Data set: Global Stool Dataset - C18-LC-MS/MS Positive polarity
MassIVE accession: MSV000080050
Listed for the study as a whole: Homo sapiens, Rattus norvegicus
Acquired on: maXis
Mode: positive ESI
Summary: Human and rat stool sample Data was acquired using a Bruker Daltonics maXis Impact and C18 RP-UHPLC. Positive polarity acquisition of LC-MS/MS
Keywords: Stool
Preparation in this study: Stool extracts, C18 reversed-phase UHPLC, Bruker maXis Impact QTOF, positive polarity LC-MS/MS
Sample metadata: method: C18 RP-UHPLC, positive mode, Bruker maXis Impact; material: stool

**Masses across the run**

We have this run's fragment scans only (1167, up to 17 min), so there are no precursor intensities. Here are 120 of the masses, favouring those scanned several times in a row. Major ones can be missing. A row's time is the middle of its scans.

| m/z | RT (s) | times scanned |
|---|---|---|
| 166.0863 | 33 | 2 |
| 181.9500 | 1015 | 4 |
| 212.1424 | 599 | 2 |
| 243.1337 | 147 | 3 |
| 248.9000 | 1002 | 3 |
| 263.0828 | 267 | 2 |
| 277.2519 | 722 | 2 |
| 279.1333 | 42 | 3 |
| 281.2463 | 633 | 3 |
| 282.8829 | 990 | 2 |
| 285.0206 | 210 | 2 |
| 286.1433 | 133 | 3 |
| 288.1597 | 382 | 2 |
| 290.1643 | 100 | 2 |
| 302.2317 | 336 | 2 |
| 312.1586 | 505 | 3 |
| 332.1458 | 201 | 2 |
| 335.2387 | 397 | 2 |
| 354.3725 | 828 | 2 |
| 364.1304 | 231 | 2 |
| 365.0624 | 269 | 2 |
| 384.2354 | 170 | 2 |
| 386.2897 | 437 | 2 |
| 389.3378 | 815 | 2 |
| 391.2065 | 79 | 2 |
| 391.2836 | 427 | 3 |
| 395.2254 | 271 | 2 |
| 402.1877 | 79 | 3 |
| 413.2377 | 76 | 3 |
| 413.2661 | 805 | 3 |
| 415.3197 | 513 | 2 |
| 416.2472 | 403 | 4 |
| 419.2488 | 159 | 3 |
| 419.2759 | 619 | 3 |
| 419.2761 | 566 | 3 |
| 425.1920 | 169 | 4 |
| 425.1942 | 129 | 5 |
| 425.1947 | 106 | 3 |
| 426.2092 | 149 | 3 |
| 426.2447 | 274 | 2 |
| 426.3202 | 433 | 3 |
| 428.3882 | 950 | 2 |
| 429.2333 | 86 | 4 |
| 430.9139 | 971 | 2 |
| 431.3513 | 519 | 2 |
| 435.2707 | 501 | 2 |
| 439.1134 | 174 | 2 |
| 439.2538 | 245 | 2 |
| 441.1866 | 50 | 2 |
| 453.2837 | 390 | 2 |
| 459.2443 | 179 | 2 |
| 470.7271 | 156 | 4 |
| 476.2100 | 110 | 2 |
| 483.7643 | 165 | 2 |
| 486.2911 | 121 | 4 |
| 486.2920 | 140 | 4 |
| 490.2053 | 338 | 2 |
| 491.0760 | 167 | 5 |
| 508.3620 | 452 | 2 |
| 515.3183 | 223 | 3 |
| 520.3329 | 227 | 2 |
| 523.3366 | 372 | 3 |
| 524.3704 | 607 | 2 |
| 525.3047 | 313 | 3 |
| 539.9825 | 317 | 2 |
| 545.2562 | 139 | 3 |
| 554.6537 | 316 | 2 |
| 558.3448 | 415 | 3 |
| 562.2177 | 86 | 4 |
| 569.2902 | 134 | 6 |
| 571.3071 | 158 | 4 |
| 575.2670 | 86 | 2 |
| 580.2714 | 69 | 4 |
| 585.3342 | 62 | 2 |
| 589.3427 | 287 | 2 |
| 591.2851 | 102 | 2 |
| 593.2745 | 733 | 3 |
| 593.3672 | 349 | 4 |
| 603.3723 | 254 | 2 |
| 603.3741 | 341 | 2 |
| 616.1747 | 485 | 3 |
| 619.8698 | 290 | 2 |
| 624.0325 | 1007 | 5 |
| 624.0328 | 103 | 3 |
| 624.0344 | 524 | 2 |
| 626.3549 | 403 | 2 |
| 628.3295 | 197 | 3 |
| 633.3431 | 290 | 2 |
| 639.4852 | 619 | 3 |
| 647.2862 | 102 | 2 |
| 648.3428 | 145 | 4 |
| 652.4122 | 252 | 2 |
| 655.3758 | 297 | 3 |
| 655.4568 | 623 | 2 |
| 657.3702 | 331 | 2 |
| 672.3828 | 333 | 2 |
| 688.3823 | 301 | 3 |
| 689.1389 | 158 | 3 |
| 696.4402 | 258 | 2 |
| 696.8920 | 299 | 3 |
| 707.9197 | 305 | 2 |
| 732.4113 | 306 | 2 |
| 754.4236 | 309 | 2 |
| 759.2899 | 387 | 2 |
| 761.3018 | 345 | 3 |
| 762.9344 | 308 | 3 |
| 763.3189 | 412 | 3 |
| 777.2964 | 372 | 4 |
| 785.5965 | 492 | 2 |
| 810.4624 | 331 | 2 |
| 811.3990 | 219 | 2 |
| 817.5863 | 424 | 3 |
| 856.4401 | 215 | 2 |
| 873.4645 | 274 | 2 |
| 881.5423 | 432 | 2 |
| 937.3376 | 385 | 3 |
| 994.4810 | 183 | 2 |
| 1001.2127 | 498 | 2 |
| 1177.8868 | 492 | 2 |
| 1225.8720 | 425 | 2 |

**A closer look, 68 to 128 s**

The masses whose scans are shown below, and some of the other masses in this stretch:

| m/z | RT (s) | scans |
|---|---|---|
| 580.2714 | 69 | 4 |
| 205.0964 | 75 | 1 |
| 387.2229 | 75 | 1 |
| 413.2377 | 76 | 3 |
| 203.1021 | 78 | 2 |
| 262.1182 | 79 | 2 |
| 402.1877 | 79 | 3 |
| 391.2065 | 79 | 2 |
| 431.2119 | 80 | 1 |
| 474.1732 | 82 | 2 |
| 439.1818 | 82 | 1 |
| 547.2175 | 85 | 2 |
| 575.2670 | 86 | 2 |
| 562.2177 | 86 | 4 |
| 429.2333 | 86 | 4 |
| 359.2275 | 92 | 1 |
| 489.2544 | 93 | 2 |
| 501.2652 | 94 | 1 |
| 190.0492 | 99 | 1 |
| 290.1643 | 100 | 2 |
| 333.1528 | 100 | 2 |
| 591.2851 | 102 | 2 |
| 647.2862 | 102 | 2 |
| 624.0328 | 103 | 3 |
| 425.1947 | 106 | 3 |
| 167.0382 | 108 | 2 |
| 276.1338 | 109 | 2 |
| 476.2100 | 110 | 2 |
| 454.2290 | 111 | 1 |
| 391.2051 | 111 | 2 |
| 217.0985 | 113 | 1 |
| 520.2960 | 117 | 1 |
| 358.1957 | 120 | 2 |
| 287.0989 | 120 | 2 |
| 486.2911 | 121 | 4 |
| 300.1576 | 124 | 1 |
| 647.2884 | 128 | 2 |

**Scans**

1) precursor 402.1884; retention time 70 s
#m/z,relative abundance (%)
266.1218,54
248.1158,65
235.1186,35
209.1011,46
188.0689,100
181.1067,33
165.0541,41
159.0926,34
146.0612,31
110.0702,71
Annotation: By mass alone: 110.0702 C5H8N3+. Often a marker: 110.0702 (histidine immonium); isomers are possible. No formula scored well. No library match.

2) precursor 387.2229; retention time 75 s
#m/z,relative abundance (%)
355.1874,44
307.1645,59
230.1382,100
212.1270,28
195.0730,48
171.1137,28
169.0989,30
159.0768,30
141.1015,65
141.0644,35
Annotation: No formula scored well. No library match.

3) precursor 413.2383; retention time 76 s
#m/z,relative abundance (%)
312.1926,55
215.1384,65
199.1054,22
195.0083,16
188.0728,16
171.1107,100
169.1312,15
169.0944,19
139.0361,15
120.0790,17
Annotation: No formula scored well. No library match.

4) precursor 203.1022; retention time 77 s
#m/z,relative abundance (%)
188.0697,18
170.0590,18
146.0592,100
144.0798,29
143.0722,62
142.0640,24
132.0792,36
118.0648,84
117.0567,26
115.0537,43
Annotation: No formula scored well. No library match.

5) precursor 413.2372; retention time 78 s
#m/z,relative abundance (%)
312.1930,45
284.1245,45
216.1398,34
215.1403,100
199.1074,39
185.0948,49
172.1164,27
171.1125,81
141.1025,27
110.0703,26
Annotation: By mass alone: 141.1025 C7H13N2O+, 110.0703 C5H8N3+. Often a marker: 110.0703 (histidine immonium); isomers are possible. No formula scored well. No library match.

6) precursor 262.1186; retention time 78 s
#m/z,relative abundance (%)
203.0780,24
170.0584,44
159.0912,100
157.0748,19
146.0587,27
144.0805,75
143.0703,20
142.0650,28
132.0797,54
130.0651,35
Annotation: [M+H]+ of C13H15N3O3; probably Trp-gly, NC(Cc1c[nH]c2ccccc12)C(=O)NCC(=O)O or a near isomer. Confidence 0.84. Likely class: Carboxylic acids and derivatives.
Assigned peaks:
  m/z 130.0651 C9H8N+
  m/z 132.0797 C9H10N+
  m/z 142.0650 C10H8N+
  m/z 143.0703 C7H11O3+
  m/z 144.0805 C10H10N+
  m/z 157.0748 C10H9N2+
  m/z 159.0912 C10H11N2+

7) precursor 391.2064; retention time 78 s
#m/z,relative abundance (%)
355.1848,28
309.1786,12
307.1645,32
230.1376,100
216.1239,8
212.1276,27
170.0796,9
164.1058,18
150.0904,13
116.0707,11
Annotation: C17H31N2O8+; most likely C17H30N2O8 as [M+H]+. No structure assigned. Confidence 0.92. Likely class: Carboxylic acids and derivatives.
Assigned peaks:
  m/z 116.0707 C5H10NO2+
  m/z 150.0904 C9H12NO+
  m/z 164.1058 C10H14NO+
  m/z 212.1276 C11H18NO3+
  m/z 230.1376 C11H20NO4+
  m/z 307.1645 C16H23N2O4+
  m/z 309.1786 C16H25N2O4+
  m/z 355.1848 C17H27N2O6+ (loss of 2 H2O)
Candidates for C17H30N2O8 [M+H]+, with the chance of each:
  CC(C)CC(NCC(=O)C(O)C(O)C(O)CO)C(=O)N1CCCC1C(=O)O (in silico), p=17%
  CCC(C)C(NCC(=O)C(O)C(O)C(O)CO)C(=O)N1CCCC1C(=O)O (in silico), p=3%
  something else, p=80%

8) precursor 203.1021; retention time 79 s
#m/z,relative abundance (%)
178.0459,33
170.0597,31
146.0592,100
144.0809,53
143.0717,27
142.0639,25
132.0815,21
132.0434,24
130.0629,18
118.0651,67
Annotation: No formula scored well. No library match.

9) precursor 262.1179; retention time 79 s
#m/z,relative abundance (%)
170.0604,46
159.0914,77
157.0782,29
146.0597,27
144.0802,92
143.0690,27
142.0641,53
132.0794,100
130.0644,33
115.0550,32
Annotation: C13H16N3O3+; most likely C13H15N3O3 as [M+H]+. No structure assigned.

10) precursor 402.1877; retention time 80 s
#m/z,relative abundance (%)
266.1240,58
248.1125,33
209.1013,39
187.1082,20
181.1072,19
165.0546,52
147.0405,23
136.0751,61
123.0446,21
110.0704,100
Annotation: By mass alone: 123.0446 C7H7O2+, 110.0704 C5H8N3+. Often a marker: 110.0704 (histidine immonium); isomers are possible. No formula scored well. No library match.

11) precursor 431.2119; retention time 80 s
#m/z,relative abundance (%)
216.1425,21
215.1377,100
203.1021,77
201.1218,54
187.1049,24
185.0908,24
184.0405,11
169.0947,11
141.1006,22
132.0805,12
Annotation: Tentative composition C18H31N4O8+. A better scan would help confirm this. Confidence 0.59.
Assigned peaks:
  m/z 132.0805 C9H10N+
  m/z 185.0908 C8H13N2O3+
  m/z 201.1218 C9H17N2O3+
  m/z 203.1021 C8H15N2O4+
  m/z 215.1377 C10H19N2O3+

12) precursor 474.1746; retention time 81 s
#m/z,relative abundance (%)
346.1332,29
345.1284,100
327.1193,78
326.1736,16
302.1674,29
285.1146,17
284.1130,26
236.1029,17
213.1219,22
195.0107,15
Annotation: Tentative composition C20H24N7O7+. A better scan would help confirm this. Confidence 0.66.
Assigned peaks:
  m/z 236.1029 C11H14N3O3+
  m/z 285.1146 C6H17N6O7+
  m/z 326.1736 C18H22N4O2+•
  m/z 345.1284 C15H17N6O4+
Candidates for C20H23N7O7 [M+H]+, with the chance of each:
  Folinic acid, Nc1nc(=O)c2c([nH]1)NCC(CNc1ccc(C(=O)NC(CCC(=O)O)C(=O)O)cc1)N2C=O, p=24%
  10-Formyltetrahydrofolate, Nc1nc2c(c(=O)[nH]1)NC(CN(C=O)c1ccc(C(=O)NC(CCC(=O)O)C(=O)O)cc1)CN2, p=13%
  CN1C(=O)c2nc(N)nc(=O)n2CC1CNc1ccc(C(=O)NC(CCC(=O)O)C(=O)O)cc1, p=5%
  something else, p=58%

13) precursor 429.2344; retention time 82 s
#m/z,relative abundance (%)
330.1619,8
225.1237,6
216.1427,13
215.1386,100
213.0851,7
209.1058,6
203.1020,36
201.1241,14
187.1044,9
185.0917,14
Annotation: Tentative composition C19H33N4O7+. Confidence 0.67.
Assigned peaks:
  m/z 185.0917 C8H13N2O3+
  m/z 203.1020 C8H15N2O4+
  m/z 209.1058 C14H13N2+
  m/z 215.1386 C10H19N2O3+
  m/z 225.1237 C11H17N2O3+

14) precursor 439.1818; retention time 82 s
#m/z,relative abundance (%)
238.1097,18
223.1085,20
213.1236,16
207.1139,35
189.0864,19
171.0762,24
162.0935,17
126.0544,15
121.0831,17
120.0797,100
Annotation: By mass alone: 171.0762 C7H11N2O3+, 120.0797 C8H10N+. Often a marker: 120.0797 (phenylalanine immonium); isomers are possible. No formula scored well. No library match.

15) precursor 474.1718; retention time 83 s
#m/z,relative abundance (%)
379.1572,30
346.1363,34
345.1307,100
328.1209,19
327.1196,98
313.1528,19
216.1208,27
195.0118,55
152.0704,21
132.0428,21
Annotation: Tentatively Folinic acid, Nc1nc(=O)c2c([nH]1)NCC(CNc1ccc(C(=O)NC(CCC(=O)O)C(=O)O)cc1)N2C=O or a related isomer (C20H23N7O7, [M+H]+). Confidence 0.56.
Assigned peaks:
  m/z 132.0428 C6H4N4+•
  m/z 152.0704 C8H10NO2+
  m/z 345.1307 C15H17N6O4+
  m/z 379.1572 C15H21N7O5+•
Candidates for C20H23N7O7 [M+H]+, with the chance of each:
  Folinic acid, Nc1nc(=O)c2c([nH]1)NCC(CNc1ccc(C(=O)NC(CCC(=O)O)C(=O)O)cc1)N2C=O, p=36%
  10-Formyltetrahydrofolate, Nc1nc2c(c(=O)[nH]1)NC(CN(C=O)c1ccc(C(=O)NC(CCC(=O)O)C(=O)O)cc1)CN2, p=14%
  CN1C(=O)c2nc(N)nc(=O)n2CC1CNc1ccc(C(=O)NC(CCC(=O)O)C(=O)O)cc1, p=5%
  something else, p=45%

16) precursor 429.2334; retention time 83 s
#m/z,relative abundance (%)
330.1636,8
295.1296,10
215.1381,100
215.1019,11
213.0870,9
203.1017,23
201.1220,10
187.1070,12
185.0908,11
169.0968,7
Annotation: Tentative composition C19H33N4O7+. Confidence 0.56.
Assigned peaks:
  m/z 169.0968 C8H13N2O2+
  m/z 185.0908 C8H13N2O3+
  m/z 187.1070 C8H15N2O3+
  m/z 201.1220 C9H17N2O3+
  m/z 203.1017 C8H15N2O4+
  m/z 213.0870 C9H13N2O4+
  m/z 215.1019 C9H15N2O4+
  m/z 215.1381 C10H19N2O3+
  m/z 295.1296 C14H19N2O5+
  m/z 330.1636 C14H24N3O6+ (loss of C5H9NO)

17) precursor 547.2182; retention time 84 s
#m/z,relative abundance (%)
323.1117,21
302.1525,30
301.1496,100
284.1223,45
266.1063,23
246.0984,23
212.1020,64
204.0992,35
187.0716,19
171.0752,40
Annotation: By mass alone: 171.0752 C7H11N2O3+. No formula scored well. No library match.

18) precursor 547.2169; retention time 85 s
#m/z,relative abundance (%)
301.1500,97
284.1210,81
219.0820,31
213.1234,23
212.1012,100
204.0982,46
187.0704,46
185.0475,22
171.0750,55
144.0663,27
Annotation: No formula scored well. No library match.

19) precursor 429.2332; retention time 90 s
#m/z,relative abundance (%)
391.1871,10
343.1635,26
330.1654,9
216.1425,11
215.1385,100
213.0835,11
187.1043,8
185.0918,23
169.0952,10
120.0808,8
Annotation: Tentative composition C19H33N4O7+. Confidence 0.57.
Assigned peaks:
  m/z 120.0808 C8H10N+
  m/z 185.0918 C8H13N2O3+
  m/z 215.1385 C10H19N2O3+
  m/z 330.1654 C14H24N3O6+ (loss of C5H9NO)

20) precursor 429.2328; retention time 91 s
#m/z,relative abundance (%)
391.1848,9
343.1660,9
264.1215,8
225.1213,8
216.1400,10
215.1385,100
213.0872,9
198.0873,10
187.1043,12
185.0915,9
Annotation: Tentative composition C19H33N4O7+. A better scan would help confirm this. Confidence 0.67.
Assigned peaks:
  m/z 185.0915 C8H13N2O3+
  m/z 198.0873 C8H12N3O3+
  m/z 213.0872 C9H13N2O4+
  m/z 215.1385 C10H19N2O3+
  m/z 264.1215 C14H18NO4+

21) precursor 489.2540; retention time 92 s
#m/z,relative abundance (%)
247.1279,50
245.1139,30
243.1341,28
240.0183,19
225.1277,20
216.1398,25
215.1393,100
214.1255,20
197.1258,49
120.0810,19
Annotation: By mass alone: 120.0810 C8H10N+. Often a marker: 120.0810 (phenylalanine immonium); isomers are possible. No formula scored well. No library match.

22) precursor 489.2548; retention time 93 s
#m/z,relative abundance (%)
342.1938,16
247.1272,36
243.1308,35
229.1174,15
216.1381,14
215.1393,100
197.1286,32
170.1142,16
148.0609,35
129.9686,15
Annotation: No formula scored well. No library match.

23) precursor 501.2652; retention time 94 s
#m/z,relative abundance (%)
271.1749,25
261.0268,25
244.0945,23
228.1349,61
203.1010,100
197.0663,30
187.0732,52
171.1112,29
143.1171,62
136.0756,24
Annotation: By mass alone: 136.0756 C8H10NO+. Often a marker: 136.0756 (tyrosine immonium); isomers are possible. No formula scored well. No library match.

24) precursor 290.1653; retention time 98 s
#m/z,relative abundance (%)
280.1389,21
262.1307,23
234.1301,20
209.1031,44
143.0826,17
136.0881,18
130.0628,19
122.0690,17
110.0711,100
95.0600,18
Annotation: By mass alone: 95.0600 C5H7N2+. No formula scored well. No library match.

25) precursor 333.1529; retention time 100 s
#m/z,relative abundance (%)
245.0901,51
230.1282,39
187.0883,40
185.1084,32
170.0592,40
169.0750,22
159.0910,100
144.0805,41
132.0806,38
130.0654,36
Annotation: By mass alone: 159.0910 C10H11N2+, 144.0805 C10H10N+, 132.0806 C9H10N+, 130.0654 C9H8N+. Often a marker: 159.0910 (tryptophan immonium), 130.0654 (indole methylene); isomers are possible. No formula scored well. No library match.

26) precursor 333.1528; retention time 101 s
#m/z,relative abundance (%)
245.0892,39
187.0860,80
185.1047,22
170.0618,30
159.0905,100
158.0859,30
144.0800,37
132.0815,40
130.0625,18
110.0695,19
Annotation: By mass alone: 159.0905 C10H11N2+, 144.0800 C10H10N+. Often a marker: 159.0905 (tryptophan immonium); isomers are possible. No formula scored well. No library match.

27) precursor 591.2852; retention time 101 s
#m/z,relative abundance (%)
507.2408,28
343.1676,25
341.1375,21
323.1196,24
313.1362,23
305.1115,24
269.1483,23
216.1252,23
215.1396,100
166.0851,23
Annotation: No formula scored well. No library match.

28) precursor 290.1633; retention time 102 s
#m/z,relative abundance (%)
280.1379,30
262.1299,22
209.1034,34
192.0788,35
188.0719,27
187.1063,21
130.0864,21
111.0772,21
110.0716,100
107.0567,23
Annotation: By mass alone: 130.0864 C6H12NO2+. No formula scored well. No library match.

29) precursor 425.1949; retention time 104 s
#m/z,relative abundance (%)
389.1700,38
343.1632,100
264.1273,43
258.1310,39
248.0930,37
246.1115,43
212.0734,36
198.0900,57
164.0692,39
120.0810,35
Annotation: By mass alone: 120.0810 C8H10N+. Often a marker: 120.0810 (phenylalanine immonium); isomers are possible. No formula scored well. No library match.

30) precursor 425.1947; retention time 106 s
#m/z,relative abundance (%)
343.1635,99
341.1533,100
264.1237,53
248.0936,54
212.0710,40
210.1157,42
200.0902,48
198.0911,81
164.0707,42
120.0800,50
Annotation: By mass alone: 120.0800 C8H10N+. Often a marker: 120.0800 (phenylalanine immonium); isomers are possible. No formula scored well. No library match.

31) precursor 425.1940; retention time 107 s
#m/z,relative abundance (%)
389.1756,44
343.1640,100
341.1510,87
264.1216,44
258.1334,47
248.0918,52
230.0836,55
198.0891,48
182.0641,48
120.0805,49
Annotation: By mass alone: 120.0805 C8H10N+. Often a marker: 120.0805 (phenylalanine immonium); isomers are possible. No formula scored well. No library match.

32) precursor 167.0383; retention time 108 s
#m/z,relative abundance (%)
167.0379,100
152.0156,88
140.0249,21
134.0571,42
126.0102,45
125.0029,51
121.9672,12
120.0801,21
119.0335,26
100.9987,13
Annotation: Composition C6H7N4S+; not identified further.

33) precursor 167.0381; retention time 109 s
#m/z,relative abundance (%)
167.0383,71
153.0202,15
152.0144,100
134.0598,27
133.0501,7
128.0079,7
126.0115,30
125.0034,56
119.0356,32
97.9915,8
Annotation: Tentatively Thiopurine s-methylether, CSc1ncnc2nc[nH]c12 (C6H6N4S, [M+H]+). A better scan would help confirm this. Confidence 0.52.
Assigned peaks:
  m/z 119.0356 C5H3N4+ (loss of CH4S)
  m/z 125.0034 C4H3N3S+•
  m/z 126.0115 C4H4N3S+ (loss of C2H3N)
  m/z 133.0501 C6H5N4+ (loss of H2S)
  m/z 152.0144 C5H4N4S+•
  m/z 167.0383 C6H7N4S+ (precursor)
Candidates for C6H6N4S [M+H]+, with the chance of each:
  Thiopurine s-methylether, CSc1ncnc2nc[nH]c12, p=52%
  something else, p=48%

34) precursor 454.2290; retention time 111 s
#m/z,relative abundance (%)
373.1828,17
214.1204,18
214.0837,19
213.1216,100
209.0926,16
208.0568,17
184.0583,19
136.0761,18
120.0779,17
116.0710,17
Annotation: By mass alone: 136.0761 C8H10NO+, 116.0710 C5H10NO2+. Often a marker: 136.0761 (tyrosine immonium); isomers are possible. No formula scored well. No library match.

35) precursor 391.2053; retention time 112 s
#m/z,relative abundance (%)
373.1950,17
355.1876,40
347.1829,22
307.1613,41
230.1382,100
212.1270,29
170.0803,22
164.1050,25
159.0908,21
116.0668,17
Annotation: C17H31N2O8+; most likely C17H30N2O8 as [M+H]+. No structure assigned. Confidence 0.78. Likely class: Carboxylic acids and derivatives. A better scan would help confirm this.
Assigned peaks:
  m/z 159.0908 C10H11N2+
  m/z 170.0803 C8H12NO3+
  m/z 212.1270 C11H18NO3+
  m/z 230.1382 C11H20NO4+
  m/z 355.1876 C17H27N2O6+ (loss of 2 H2O)
  m/z 373.1950 C17H29N2O7+ (loss of H2O)
Candidates for C17H30N2O8 [M+H]+, with the chance of each:
  CC(C)CC(NCC(=O)C(O)C(O)C(O)CO)C(=O)N1CCCC1C(=O)O (in silico), p=14%
  something else, p=86%

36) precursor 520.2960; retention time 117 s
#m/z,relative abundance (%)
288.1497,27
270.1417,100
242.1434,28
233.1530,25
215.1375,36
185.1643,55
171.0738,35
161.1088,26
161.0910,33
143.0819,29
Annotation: Tentative composition C22H42N5O9+. Confidence 0.58.
Assigned peaks:
  m/z 143.0819 C6H11N2O2+
  m/z 161.0910 C6H13N2O3+
  m/z 171.0738 C5H9N5O2+•
  m/z 185.1643 C10H21N2O+
  m/z 233.1530 C15H21O2+
  m/z 288.1497 C7H22N5O7+
Candidates for C22H41N5O9 [M+H]+, with the chance of each:
  Seryl-Threonyl-Valyl-Leucyl-Threonine, CC(C)CC(NC(=O)C(NC(=O)C(NC(=O)C(N)CO)C(C)O)C(C)C)C(=O)NC(C(=O)O)C(C)O, p=22%
  something else, p=78%

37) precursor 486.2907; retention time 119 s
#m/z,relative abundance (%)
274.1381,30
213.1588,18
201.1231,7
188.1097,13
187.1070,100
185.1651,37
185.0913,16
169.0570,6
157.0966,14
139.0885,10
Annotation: C22H40N5O7+; most likely C22H39N5O7 as [M+H]+. No structure assigned. Confidence 0.96. Likely class: Polypeptides.
Assigned peaks:
  m/z 157.0966 C7H13N2O2+
  m/z 185.0913 C8H13N2O3+
  m/z 185.1651 C10H21N2O+
  m/z 187.1070 C8H15N2O3+
  m/z 201.1231 C9H17N2O3+
  m/z 213.1588 C11H21N2O2+
  m/z 274.1381 C11H20N3O5+

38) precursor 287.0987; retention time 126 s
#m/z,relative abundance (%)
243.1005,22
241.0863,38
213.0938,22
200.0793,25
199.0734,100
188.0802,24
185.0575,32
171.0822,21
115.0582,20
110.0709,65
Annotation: Tentative composition C13H16N2NaO4+. This ion alone may not settle the call.

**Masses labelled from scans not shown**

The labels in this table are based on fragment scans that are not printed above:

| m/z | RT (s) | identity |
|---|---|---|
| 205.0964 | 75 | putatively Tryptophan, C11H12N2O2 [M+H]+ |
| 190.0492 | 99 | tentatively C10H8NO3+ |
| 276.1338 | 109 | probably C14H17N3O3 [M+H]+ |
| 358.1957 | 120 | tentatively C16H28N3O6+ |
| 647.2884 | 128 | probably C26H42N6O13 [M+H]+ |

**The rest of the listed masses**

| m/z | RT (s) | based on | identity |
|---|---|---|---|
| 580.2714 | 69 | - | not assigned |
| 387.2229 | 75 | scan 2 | not assigned |
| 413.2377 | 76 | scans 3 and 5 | not assigned |
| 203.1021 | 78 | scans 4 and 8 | not assigned |
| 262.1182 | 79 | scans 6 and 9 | likely Trp-gly or an isomer, C13H15N3O3 [M+H]+ |
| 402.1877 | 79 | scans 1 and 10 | not assigned |
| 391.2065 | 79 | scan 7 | probably C17H30N2O8 [M+H]+ |
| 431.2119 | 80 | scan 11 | tentatively C18H31N4O8+ |
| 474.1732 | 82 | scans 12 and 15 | tentatively Folinic acid or an isomer, C20H23N7O7 [M+H]+ |
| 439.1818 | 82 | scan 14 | not assigned |
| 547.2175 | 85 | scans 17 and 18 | not assigned |
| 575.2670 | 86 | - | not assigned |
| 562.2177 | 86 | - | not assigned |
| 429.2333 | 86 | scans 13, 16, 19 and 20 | tentatively C19H33N4O7+ |
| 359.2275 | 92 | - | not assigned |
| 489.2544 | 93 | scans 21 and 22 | not assigned |
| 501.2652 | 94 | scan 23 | not assigned |
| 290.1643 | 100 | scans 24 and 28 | not assigned |
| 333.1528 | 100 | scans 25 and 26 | not assigned |
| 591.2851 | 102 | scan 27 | not assigned |
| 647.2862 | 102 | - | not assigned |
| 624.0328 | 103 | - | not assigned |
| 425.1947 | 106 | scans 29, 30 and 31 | not assigned |
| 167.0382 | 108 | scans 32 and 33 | tentatively Thiopurine s-methylether, C6H6N4S [M+H]+ |
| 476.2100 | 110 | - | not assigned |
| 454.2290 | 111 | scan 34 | not assigned |
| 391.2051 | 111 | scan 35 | probably C17H30N2O8 [M+H]+ |
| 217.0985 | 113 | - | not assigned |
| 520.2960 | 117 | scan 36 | tentatively C22H42N5O9+ |
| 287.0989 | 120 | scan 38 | tentatively C13H16N2NaO4+ |
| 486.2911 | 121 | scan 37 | probably C22H39N5O7 [M+H]+ |
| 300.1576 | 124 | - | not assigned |